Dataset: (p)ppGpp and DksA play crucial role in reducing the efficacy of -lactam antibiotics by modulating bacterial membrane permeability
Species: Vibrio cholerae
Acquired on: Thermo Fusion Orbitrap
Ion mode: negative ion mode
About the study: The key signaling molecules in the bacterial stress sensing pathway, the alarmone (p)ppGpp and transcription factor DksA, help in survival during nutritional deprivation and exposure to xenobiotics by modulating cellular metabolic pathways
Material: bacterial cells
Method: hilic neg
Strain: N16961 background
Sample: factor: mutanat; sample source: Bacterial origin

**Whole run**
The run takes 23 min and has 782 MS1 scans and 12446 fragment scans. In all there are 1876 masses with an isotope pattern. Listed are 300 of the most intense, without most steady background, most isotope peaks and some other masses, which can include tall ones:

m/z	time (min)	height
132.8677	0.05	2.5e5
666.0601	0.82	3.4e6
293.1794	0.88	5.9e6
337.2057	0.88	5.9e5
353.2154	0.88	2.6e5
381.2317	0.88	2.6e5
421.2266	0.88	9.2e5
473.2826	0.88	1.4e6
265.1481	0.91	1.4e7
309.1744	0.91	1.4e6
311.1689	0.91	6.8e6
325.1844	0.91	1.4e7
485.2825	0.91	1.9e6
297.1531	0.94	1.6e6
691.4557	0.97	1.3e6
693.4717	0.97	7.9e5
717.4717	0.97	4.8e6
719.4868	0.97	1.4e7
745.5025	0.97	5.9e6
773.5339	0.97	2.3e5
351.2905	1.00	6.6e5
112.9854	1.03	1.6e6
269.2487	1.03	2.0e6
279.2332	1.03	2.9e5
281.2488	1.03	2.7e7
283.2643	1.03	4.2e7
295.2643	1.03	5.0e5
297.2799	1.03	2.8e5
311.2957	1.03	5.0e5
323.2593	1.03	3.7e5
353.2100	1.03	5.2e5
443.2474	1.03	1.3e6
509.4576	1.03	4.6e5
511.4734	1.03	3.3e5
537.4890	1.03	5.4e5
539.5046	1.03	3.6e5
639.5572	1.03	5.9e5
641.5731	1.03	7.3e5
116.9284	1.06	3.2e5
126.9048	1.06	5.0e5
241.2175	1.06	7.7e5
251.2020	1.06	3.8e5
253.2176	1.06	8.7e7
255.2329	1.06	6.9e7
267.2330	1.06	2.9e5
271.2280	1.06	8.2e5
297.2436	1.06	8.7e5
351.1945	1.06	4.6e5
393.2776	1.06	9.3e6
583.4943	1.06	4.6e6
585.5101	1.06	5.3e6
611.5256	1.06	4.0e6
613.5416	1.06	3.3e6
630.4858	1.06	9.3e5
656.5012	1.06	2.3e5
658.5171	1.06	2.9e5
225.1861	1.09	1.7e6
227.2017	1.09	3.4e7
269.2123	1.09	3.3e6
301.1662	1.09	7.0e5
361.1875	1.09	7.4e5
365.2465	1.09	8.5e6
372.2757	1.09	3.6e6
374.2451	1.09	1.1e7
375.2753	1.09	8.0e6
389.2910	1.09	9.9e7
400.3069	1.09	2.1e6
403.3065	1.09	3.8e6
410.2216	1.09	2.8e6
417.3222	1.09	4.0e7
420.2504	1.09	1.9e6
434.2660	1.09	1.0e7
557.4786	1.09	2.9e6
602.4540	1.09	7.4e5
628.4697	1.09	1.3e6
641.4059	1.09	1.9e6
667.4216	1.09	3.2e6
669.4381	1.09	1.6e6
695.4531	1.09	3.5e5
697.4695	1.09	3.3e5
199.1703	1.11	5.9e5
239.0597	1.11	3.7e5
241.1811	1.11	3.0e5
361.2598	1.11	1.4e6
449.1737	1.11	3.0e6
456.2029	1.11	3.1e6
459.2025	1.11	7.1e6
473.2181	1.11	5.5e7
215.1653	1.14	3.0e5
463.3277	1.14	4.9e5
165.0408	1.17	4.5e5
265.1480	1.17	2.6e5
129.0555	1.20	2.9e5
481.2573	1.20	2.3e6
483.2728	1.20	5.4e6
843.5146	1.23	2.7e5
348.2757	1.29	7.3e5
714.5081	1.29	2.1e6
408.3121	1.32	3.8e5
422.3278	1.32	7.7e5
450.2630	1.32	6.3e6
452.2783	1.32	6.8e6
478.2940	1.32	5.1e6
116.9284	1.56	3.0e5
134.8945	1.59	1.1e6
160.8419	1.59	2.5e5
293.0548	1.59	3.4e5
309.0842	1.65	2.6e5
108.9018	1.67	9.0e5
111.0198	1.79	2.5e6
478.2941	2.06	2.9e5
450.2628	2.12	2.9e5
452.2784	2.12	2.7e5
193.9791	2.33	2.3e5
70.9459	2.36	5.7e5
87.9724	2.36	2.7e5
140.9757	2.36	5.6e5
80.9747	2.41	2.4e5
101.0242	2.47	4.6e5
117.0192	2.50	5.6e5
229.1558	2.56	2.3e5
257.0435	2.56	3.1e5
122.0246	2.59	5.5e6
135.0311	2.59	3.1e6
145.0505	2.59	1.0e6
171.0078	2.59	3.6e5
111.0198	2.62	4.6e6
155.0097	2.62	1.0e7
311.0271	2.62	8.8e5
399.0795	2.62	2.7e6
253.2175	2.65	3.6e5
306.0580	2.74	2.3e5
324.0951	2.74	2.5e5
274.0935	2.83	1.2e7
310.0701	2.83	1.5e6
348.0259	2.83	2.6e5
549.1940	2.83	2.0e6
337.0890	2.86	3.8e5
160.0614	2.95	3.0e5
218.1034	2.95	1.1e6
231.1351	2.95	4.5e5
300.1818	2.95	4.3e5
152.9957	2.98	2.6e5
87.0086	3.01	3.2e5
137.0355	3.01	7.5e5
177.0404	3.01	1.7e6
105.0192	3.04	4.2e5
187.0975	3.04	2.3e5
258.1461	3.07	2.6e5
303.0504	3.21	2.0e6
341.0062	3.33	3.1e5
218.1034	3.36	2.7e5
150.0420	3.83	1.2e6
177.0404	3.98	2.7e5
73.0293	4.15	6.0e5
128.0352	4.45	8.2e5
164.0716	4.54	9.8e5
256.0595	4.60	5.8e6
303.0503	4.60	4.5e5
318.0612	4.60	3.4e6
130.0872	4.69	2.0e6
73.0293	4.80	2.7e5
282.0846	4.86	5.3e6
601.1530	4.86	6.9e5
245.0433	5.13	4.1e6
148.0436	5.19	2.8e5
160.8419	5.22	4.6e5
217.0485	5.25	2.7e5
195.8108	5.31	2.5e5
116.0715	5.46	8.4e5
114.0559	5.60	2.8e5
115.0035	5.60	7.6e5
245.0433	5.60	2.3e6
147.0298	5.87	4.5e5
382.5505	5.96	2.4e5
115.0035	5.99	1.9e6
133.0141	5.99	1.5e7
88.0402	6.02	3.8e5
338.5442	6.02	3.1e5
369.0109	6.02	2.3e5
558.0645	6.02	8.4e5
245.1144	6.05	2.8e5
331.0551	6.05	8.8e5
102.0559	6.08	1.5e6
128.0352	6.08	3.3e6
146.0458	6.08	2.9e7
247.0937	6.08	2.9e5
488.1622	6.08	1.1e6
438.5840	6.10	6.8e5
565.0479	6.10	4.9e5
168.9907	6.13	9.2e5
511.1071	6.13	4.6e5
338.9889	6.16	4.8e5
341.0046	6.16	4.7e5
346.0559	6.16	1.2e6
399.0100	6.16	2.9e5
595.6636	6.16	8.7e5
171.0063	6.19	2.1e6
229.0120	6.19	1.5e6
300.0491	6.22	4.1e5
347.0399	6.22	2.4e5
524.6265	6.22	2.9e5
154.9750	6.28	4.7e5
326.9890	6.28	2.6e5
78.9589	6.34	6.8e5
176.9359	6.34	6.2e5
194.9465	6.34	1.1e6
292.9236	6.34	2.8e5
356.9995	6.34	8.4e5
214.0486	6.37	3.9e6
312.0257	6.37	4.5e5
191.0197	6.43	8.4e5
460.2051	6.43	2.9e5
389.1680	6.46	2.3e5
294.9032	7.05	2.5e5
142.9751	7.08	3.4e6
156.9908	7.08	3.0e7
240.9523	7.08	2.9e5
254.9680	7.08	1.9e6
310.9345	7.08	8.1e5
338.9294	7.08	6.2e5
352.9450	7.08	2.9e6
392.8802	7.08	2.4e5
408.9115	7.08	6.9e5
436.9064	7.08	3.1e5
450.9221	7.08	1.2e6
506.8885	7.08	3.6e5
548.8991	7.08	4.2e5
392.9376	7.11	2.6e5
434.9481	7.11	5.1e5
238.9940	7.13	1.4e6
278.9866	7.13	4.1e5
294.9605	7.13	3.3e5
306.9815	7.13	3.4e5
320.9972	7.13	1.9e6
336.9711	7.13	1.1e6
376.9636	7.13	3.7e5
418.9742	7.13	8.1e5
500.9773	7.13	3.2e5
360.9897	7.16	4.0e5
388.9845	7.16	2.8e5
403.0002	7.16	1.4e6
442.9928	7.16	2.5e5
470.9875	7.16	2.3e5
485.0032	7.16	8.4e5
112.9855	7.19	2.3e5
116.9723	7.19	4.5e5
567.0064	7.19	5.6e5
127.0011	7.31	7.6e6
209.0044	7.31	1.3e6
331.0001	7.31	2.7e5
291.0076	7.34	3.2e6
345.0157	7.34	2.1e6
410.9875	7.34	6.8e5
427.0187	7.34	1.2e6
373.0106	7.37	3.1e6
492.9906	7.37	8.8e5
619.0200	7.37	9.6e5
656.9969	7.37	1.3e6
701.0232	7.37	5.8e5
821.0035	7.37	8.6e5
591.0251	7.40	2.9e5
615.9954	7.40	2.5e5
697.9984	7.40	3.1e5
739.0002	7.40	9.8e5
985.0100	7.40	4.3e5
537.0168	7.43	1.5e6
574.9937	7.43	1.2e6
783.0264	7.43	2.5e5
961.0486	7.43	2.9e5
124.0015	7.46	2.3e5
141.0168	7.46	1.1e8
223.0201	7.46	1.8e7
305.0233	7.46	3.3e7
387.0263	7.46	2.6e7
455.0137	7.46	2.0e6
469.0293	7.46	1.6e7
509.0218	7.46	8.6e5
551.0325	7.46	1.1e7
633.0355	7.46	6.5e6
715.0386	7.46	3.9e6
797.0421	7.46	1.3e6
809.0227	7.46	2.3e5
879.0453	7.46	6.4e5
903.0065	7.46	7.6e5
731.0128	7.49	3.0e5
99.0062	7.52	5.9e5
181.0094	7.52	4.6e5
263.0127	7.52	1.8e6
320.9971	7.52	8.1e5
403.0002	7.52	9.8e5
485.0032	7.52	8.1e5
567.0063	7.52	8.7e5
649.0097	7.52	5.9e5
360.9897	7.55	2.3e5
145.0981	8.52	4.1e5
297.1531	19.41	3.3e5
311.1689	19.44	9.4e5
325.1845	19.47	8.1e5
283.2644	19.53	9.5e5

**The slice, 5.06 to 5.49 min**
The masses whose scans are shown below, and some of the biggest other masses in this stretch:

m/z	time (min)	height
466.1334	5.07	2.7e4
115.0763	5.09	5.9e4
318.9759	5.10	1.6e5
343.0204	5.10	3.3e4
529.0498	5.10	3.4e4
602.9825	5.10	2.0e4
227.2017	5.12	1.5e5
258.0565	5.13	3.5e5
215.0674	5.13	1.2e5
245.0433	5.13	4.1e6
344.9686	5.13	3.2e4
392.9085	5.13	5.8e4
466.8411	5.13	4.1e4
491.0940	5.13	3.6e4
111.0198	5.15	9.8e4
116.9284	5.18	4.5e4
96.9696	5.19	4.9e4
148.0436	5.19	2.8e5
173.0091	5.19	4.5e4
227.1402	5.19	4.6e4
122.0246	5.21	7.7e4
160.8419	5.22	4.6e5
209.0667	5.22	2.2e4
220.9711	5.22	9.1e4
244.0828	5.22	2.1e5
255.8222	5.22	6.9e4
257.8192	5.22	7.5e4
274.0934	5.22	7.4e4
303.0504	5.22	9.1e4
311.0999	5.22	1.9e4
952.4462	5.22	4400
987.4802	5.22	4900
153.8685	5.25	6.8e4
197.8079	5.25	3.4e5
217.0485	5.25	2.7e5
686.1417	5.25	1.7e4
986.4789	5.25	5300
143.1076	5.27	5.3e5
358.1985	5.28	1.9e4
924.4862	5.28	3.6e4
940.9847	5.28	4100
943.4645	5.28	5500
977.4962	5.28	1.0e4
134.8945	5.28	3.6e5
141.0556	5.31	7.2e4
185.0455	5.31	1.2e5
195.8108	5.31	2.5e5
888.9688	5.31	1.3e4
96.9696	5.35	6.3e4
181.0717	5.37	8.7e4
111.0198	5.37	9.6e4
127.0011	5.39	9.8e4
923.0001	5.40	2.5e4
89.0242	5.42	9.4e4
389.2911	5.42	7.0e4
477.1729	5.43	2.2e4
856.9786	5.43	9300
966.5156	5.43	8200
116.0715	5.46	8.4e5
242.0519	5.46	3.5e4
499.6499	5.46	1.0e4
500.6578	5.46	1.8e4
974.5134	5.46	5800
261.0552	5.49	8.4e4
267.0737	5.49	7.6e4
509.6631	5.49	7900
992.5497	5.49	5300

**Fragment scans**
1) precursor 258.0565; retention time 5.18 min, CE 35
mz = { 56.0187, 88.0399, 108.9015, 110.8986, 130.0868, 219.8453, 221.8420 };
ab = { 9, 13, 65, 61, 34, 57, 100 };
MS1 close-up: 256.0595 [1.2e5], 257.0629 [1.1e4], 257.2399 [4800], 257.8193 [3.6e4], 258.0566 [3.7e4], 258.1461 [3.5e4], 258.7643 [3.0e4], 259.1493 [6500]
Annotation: Likely inorganic or metal-containing ion. (p = 0.80) The spectrum may be mixed.

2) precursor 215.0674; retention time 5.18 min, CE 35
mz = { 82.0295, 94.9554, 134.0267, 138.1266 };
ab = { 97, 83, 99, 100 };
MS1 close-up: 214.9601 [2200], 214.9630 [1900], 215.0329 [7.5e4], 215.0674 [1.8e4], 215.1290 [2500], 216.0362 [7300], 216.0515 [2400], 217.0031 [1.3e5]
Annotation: Ion formula probably C8H11N2O5-. This scan alone may not settle the call. Some main peaks are unassigned, so the spectrum may be mixed. The spectrum may be mixed.

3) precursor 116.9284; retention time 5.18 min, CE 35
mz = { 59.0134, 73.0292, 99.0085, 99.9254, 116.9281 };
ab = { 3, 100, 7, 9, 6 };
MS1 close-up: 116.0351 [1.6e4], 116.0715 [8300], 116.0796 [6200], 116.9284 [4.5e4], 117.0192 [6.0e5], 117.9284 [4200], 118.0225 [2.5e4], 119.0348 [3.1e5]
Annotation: Unknown. The spectrum may be mixed.

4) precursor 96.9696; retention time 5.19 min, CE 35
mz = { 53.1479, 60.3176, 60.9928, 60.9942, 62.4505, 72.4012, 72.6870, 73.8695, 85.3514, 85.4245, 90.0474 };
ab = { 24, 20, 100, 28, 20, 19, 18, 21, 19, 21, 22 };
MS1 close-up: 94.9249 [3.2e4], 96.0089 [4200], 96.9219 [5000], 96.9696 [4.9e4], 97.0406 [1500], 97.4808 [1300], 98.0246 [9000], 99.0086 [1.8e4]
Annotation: The ion is CH2ClO3-. This scan alone may not settle the call. Some main peaks are unassigned, so the spectrum may be mixed.

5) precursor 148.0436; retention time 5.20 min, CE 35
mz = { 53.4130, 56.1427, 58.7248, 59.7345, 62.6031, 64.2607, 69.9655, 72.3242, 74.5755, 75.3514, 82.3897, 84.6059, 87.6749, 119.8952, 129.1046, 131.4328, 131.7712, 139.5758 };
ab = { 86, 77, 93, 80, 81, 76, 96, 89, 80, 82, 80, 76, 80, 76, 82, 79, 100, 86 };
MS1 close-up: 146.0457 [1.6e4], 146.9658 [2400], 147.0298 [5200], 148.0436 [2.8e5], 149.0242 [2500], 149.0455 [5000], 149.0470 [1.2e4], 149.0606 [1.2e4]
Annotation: Ion formula probably C5H10NO2S-. This scan alone may not settle the call. Some main peaks are unassigned, so the spectrum may be mixed.

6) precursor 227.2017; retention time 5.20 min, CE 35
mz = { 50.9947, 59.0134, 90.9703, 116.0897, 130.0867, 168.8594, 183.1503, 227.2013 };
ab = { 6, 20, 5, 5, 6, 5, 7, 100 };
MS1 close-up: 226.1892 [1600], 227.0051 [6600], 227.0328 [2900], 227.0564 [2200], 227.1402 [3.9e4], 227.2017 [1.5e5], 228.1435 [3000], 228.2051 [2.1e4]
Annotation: The ion is C14H27O2-.

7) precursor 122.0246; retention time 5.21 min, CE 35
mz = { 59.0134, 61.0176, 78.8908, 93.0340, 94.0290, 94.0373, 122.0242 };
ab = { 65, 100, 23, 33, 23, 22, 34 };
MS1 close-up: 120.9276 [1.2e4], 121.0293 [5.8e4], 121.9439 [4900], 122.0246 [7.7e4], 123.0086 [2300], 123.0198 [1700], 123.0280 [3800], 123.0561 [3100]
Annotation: Ion formula probably C6H4NO2-. This scan alone may not settle the call.

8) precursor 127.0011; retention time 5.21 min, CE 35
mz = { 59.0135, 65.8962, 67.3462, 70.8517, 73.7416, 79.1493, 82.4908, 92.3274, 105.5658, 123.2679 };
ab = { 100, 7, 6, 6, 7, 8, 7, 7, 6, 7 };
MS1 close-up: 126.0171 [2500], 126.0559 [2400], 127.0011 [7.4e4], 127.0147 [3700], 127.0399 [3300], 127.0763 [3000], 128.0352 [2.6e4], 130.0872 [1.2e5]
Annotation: Ion C3H4NaO4-, likely [M+Na-2H]- of C3H6O4; structure open. Another ion of the same compound would help confirm this. (p = 0.86).
Peaks: 59.0135 C2H3O2- (CHNaO2 lost)

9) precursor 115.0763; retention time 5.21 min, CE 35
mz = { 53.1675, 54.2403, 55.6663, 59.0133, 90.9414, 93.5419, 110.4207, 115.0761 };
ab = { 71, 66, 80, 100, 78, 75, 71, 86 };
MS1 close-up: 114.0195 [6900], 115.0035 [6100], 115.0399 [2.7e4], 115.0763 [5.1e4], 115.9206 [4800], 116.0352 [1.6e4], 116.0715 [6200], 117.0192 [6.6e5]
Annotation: Ion formula probably C6H11O2-. This scan alone may not settle the call. Some main peaks are unassigned, so the spectrum may be mixed.

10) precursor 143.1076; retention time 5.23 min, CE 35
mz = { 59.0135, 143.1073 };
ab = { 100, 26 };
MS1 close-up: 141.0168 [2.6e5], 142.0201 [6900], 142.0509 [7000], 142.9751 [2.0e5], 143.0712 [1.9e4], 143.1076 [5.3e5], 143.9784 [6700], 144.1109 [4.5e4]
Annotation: Ion C8H15O2-, likely [M-H]- of C8H16O2; structure open. (p = 0.85).
Peaks: 143.1073 precursor | 59.0135 C2H3O2- (C6H12 lost)
Candidates for C8H16O2 [M-H]-, with the chance of each: octanoate, CCCCCCCC(=O)O: 0.27 | Hexyl acetate, CCCCCCOC(C)=O: 0.06 | none of these: 0.67

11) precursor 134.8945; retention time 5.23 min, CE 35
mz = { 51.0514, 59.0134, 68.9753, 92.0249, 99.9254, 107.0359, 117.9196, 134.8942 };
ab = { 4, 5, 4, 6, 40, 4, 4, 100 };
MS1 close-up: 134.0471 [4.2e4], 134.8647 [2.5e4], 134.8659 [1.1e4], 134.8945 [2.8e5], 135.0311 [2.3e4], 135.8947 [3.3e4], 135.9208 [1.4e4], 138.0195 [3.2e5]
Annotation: Unknown.

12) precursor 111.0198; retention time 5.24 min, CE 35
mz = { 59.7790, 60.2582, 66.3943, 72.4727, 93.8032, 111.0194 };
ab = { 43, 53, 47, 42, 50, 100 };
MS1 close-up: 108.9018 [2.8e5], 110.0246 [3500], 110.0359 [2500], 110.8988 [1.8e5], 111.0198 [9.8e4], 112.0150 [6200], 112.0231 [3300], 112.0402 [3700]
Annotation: Ion formula probably C4H3N2O2-. This scan alone may not settle the call. Some main peaks are unassigned, so the spectrum may be mixed. The spectrum may be mixed.

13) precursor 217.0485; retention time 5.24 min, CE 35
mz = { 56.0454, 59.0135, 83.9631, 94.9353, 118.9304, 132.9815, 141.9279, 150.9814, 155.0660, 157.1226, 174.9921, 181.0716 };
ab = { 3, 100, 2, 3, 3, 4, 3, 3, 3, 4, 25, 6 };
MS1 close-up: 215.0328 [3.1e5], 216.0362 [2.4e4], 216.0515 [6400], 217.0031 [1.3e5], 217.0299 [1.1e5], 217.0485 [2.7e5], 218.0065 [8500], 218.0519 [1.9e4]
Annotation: Ion C6H14ClO6-, likely [M+Cl]- of C6H14O6; structure open. Another ion of the same compound would help confirm this. (p = 0.78).
Peaks: 181.0716 C6H13O6- (HCl lost) | 59.0135 C2H3O2-

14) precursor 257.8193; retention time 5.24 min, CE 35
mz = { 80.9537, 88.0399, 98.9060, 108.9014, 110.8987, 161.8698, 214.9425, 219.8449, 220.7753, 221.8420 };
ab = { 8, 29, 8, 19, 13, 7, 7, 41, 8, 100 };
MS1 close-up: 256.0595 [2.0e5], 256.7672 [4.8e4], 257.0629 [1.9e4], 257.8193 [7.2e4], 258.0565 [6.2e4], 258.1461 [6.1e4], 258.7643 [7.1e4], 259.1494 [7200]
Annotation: Likely inorganic or metal-containing ion. This scan alone may not settle the call. (p = 0.78) The spectrum may be mixed.

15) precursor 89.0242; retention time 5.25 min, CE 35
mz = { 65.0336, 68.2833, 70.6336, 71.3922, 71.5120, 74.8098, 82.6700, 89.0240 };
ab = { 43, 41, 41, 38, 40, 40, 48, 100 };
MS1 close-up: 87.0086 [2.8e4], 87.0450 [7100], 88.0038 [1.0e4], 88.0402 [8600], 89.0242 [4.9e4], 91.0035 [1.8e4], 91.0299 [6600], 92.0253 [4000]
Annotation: Ion formula probably C3H5O3-. May be an in-source fragment. Some main peaks are unassigned, so the spectrum may be mixed.

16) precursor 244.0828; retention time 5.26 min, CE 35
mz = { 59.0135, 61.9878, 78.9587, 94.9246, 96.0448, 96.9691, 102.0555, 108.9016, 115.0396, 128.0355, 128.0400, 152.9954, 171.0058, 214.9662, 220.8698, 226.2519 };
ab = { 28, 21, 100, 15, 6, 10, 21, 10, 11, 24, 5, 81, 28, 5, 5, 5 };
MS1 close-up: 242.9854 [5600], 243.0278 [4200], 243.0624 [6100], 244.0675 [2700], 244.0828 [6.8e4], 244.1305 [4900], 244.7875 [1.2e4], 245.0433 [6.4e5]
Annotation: The ion is C10H14NO6-. This scan alone may not settle the call. Some main peaks are unassigned, so the spectrum may be mixed.

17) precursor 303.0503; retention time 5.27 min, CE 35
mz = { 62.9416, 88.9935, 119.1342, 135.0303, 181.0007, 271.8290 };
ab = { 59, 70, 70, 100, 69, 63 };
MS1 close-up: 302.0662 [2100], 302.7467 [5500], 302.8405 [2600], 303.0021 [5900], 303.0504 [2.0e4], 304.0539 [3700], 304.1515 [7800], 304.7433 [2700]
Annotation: The ion is C10H12ClN4O5-. Another ion of the same compound would help confirm this. Some main peaks are unassigned, so the spectrum may be mixed.

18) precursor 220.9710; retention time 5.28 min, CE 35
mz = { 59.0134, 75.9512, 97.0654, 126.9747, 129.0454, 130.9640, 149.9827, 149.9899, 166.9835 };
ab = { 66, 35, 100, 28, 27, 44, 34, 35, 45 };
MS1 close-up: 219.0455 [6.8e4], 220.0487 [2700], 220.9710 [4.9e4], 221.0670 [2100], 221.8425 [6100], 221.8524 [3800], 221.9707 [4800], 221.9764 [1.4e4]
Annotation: Likely inorganic or metal-containing ion. This scan alone may not settle the call. (p = 0.78)

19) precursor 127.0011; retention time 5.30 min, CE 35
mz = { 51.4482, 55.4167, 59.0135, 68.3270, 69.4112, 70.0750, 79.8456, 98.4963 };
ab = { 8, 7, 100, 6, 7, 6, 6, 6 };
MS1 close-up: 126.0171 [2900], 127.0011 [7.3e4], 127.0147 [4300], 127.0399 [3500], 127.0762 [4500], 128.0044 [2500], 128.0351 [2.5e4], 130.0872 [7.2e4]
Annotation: Ion C3H4NaO4-, likely [M+Na-2H]- of C3H6O4; structure open. Another ion of the same compound would help confirm this. (p = 0.85).
Peaks: 59.0135 C2H3O2- (CHNaO2 lost)

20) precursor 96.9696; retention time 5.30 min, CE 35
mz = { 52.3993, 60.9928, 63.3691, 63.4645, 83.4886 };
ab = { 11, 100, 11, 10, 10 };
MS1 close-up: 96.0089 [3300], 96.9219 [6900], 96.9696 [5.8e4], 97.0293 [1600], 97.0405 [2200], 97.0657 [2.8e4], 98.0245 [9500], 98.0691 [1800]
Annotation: The ion is CH2ClO3-. This scan alone may not settle the call. (p = 0.91).
Peaks: 60.9928 CHO3- (HCl lost)

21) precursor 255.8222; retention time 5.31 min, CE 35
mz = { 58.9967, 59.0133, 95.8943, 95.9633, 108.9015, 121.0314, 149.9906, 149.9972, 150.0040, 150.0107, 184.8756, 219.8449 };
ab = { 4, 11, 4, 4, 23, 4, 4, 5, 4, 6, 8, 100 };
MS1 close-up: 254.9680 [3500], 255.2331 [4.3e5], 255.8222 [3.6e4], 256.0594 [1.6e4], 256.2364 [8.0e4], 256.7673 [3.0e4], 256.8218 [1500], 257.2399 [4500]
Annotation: Likely inorganic or metal-containing ion. This scan alone may not settle the call. (p = 0.78) The spectrum may be mixed.

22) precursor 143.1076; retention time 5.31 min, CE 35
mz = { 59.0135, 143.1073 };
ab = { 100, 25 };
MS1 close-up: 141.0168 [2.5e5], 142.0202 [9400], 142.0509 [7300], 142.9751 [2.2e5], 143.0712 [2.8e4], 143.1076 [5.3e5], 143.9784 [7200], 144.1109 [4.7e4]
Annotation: Ion C8H15O2-, likely [M-H]- of C8H16O2; structure open. This scan alone may not settle the call. (p = 0.81).
Peaks: 143.1073 precursor | 59.0135 C2H3O2- (C6H12 lost)
Candidates for C8H16O2 [M-H]-, with the chance of each: Hexyl acetate, CCCCCCOC(C)=O: 0.22 | none of these: 0.78

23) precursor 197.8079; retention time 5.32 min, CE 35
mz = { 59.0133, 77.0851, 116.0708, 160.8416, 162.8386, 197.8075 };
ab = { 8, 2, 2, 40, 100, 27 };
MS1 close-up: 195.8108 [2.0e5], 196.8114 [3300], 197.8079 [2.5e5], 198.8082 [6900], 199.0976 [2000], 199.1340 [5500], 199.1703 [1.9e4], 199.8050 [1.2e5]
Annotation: Likely inorganic or metal-containing ion. (p = 0.80)

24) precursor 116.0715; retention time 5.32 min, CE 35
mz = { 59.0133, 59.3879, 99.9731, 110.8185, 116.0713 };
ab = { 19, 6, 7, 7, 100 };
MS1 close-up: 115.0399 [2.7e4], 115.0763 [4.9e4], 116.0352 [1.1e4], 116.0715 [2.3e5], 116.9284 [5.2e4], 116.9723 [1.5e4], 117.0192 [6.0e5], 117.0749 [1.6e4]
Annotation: The ion is C5H10NO2-. This scan alone may not settle the call.

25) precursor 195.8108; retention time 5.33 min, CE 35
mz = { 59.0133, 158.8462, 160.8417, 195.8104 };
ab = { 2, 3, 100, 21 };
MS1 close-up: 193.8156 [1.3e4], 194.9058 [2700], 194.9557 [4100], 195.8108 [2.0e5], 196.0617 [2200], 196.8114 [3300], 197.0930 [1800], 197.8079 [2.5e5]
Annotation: Likely inorganic or metal-containing ion. This scan alone may not settle the call. (p = 0.78)

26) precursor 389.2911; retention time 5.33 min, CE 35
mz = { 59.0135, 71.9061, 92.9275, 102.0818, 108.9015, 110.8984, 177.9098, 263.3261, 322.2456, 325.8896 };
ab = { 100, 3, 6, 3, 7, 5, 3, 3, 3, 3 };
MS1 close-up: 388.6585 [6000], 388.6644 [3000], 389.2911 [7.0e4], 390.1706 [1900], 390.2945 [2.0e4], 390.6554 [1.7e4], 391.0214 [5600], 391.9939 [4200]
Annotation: The ion is C21H41O6-. This scan alone may not settle the call. (p = 0.94).
Peaks: 59.0135 C2H3O2-

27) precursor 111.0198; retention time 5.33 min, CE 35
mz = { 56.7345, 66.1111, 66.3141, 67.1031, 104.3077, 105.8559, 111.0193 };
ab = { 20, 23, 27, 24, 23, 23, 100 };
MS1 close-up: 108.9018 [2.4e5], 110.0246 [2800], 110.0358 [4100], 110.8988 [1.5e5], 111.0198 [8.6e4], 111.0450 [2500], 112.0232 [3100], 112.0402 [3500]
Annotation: Ion formula probably C4H3N2O2-. This scan alone may not settle the call. Some main peaks are unassigned, so the spectrum may be mixed. The spectrum may be mixed.

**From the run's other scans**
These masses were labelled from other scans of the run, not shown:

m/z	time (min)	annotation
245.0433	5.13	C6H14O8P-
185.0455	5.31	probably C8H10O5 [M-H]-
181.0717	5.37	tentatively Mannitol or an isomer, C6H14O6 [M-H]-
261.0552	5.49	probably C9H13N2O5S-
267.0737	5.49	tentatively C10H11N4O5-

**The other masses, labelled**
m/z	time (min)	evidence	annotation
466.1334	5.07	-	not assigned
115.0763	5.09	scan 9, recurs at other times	tentatively C6H11O2- (the spectrum may be mixed) (perhaps background, or a peak's tail)
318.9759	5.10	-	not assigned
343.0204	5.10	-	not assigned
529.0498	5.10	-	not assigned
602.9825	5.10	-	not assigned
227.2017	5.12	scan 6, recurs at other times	probably C14H27O2- (perhaps background, or a peak's tail)
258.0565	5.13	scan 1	probably an inorganic or metal-containing ion
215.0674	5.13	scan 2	tentatively C8H11N2O5- (the spectrum may be mixed)
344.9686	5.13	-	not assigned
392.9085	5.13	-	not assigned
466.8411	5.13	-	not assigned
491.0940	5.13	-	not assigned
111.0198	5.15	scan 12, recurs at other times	tentatively C4H3N2O2- (the spectrum may be mixed) (perhaps background, or a peak's tail)
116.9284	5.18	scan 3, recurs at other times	not assigned (perhaps background, or a peak's tail)
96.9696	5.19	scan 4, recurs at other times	probably CH2ClO3- (the spectrum may be mixed) (perhaps background, or a peak's tail)
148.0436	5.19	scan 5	tentatively C5H10NO2S- (the spectrum may be mixed)
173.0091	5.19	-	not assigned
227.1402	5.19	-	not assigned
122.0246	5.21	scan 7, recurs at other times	tentatively C6H4NO2- (perhaps background, or a peak's tail)
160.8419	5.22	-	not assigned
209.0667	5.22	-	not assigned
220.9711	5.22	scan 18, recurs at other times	probably an inorganic or metal-containing ion (perhaps background, or a peak's tail)
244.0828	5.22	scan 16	probably C10H14NO6- (the spectrum may be mixed)
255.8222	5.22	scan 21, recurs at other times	probably an inorganic or metal-containing ion (perhaps background, or a peak's tail)
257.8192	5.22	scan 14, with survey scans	probably an isotope peak of 255.8222
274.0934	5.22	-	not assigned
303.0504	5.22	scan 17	probably C10H12ClN4O5- (the spectrum may be mixed)
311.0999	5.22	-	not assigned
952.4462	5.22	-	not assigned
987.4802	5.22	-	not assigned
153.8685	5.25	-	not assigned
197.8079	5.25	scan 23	probably an inorganic or metal-containing ion
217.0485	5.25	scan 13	probably C6H14O6 [M+Cl]-
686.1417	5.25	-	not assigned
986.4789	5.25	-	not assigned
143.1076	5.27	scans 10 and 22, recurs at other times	probably C8H16O2 [M-H]- (perhaps background, or a peak's tail)
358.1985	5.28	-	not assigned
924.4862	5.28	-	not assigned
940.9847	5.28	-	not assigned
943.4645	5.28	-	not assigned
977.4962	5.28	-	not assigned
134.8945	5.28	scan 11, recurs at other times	not assigned (perhaps background, or a peak's tail)
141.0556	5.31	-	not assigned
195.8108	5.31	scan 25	probably an inorganic or metal-containing ion
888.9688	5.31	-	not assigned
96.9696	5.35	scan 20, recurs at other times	probably CH2ClO3- (perhaps background, or a peak's tail)
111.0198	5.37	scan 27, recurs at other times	tentatively C4H3N2O2- (the spectrum may be mixed) (perhaps background, or a peak's tail)
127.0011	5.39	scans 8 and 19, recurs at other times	probably C3H6O4 [M+Na-2H]- (perhaps background, or a peak's tail)
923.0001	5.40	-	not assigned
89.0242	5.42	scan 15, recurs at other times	tentatively C3H5O3- (the spectrum may be mixed) (perhaps background, or a peak's tail)
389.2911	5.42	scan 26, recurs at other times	probably C21H41O6- (perhaps background, or a peak's tail)
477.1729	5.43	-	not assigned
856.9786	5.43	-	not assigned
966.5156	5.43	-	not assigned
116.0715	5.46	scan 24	probably C5H10NO2-
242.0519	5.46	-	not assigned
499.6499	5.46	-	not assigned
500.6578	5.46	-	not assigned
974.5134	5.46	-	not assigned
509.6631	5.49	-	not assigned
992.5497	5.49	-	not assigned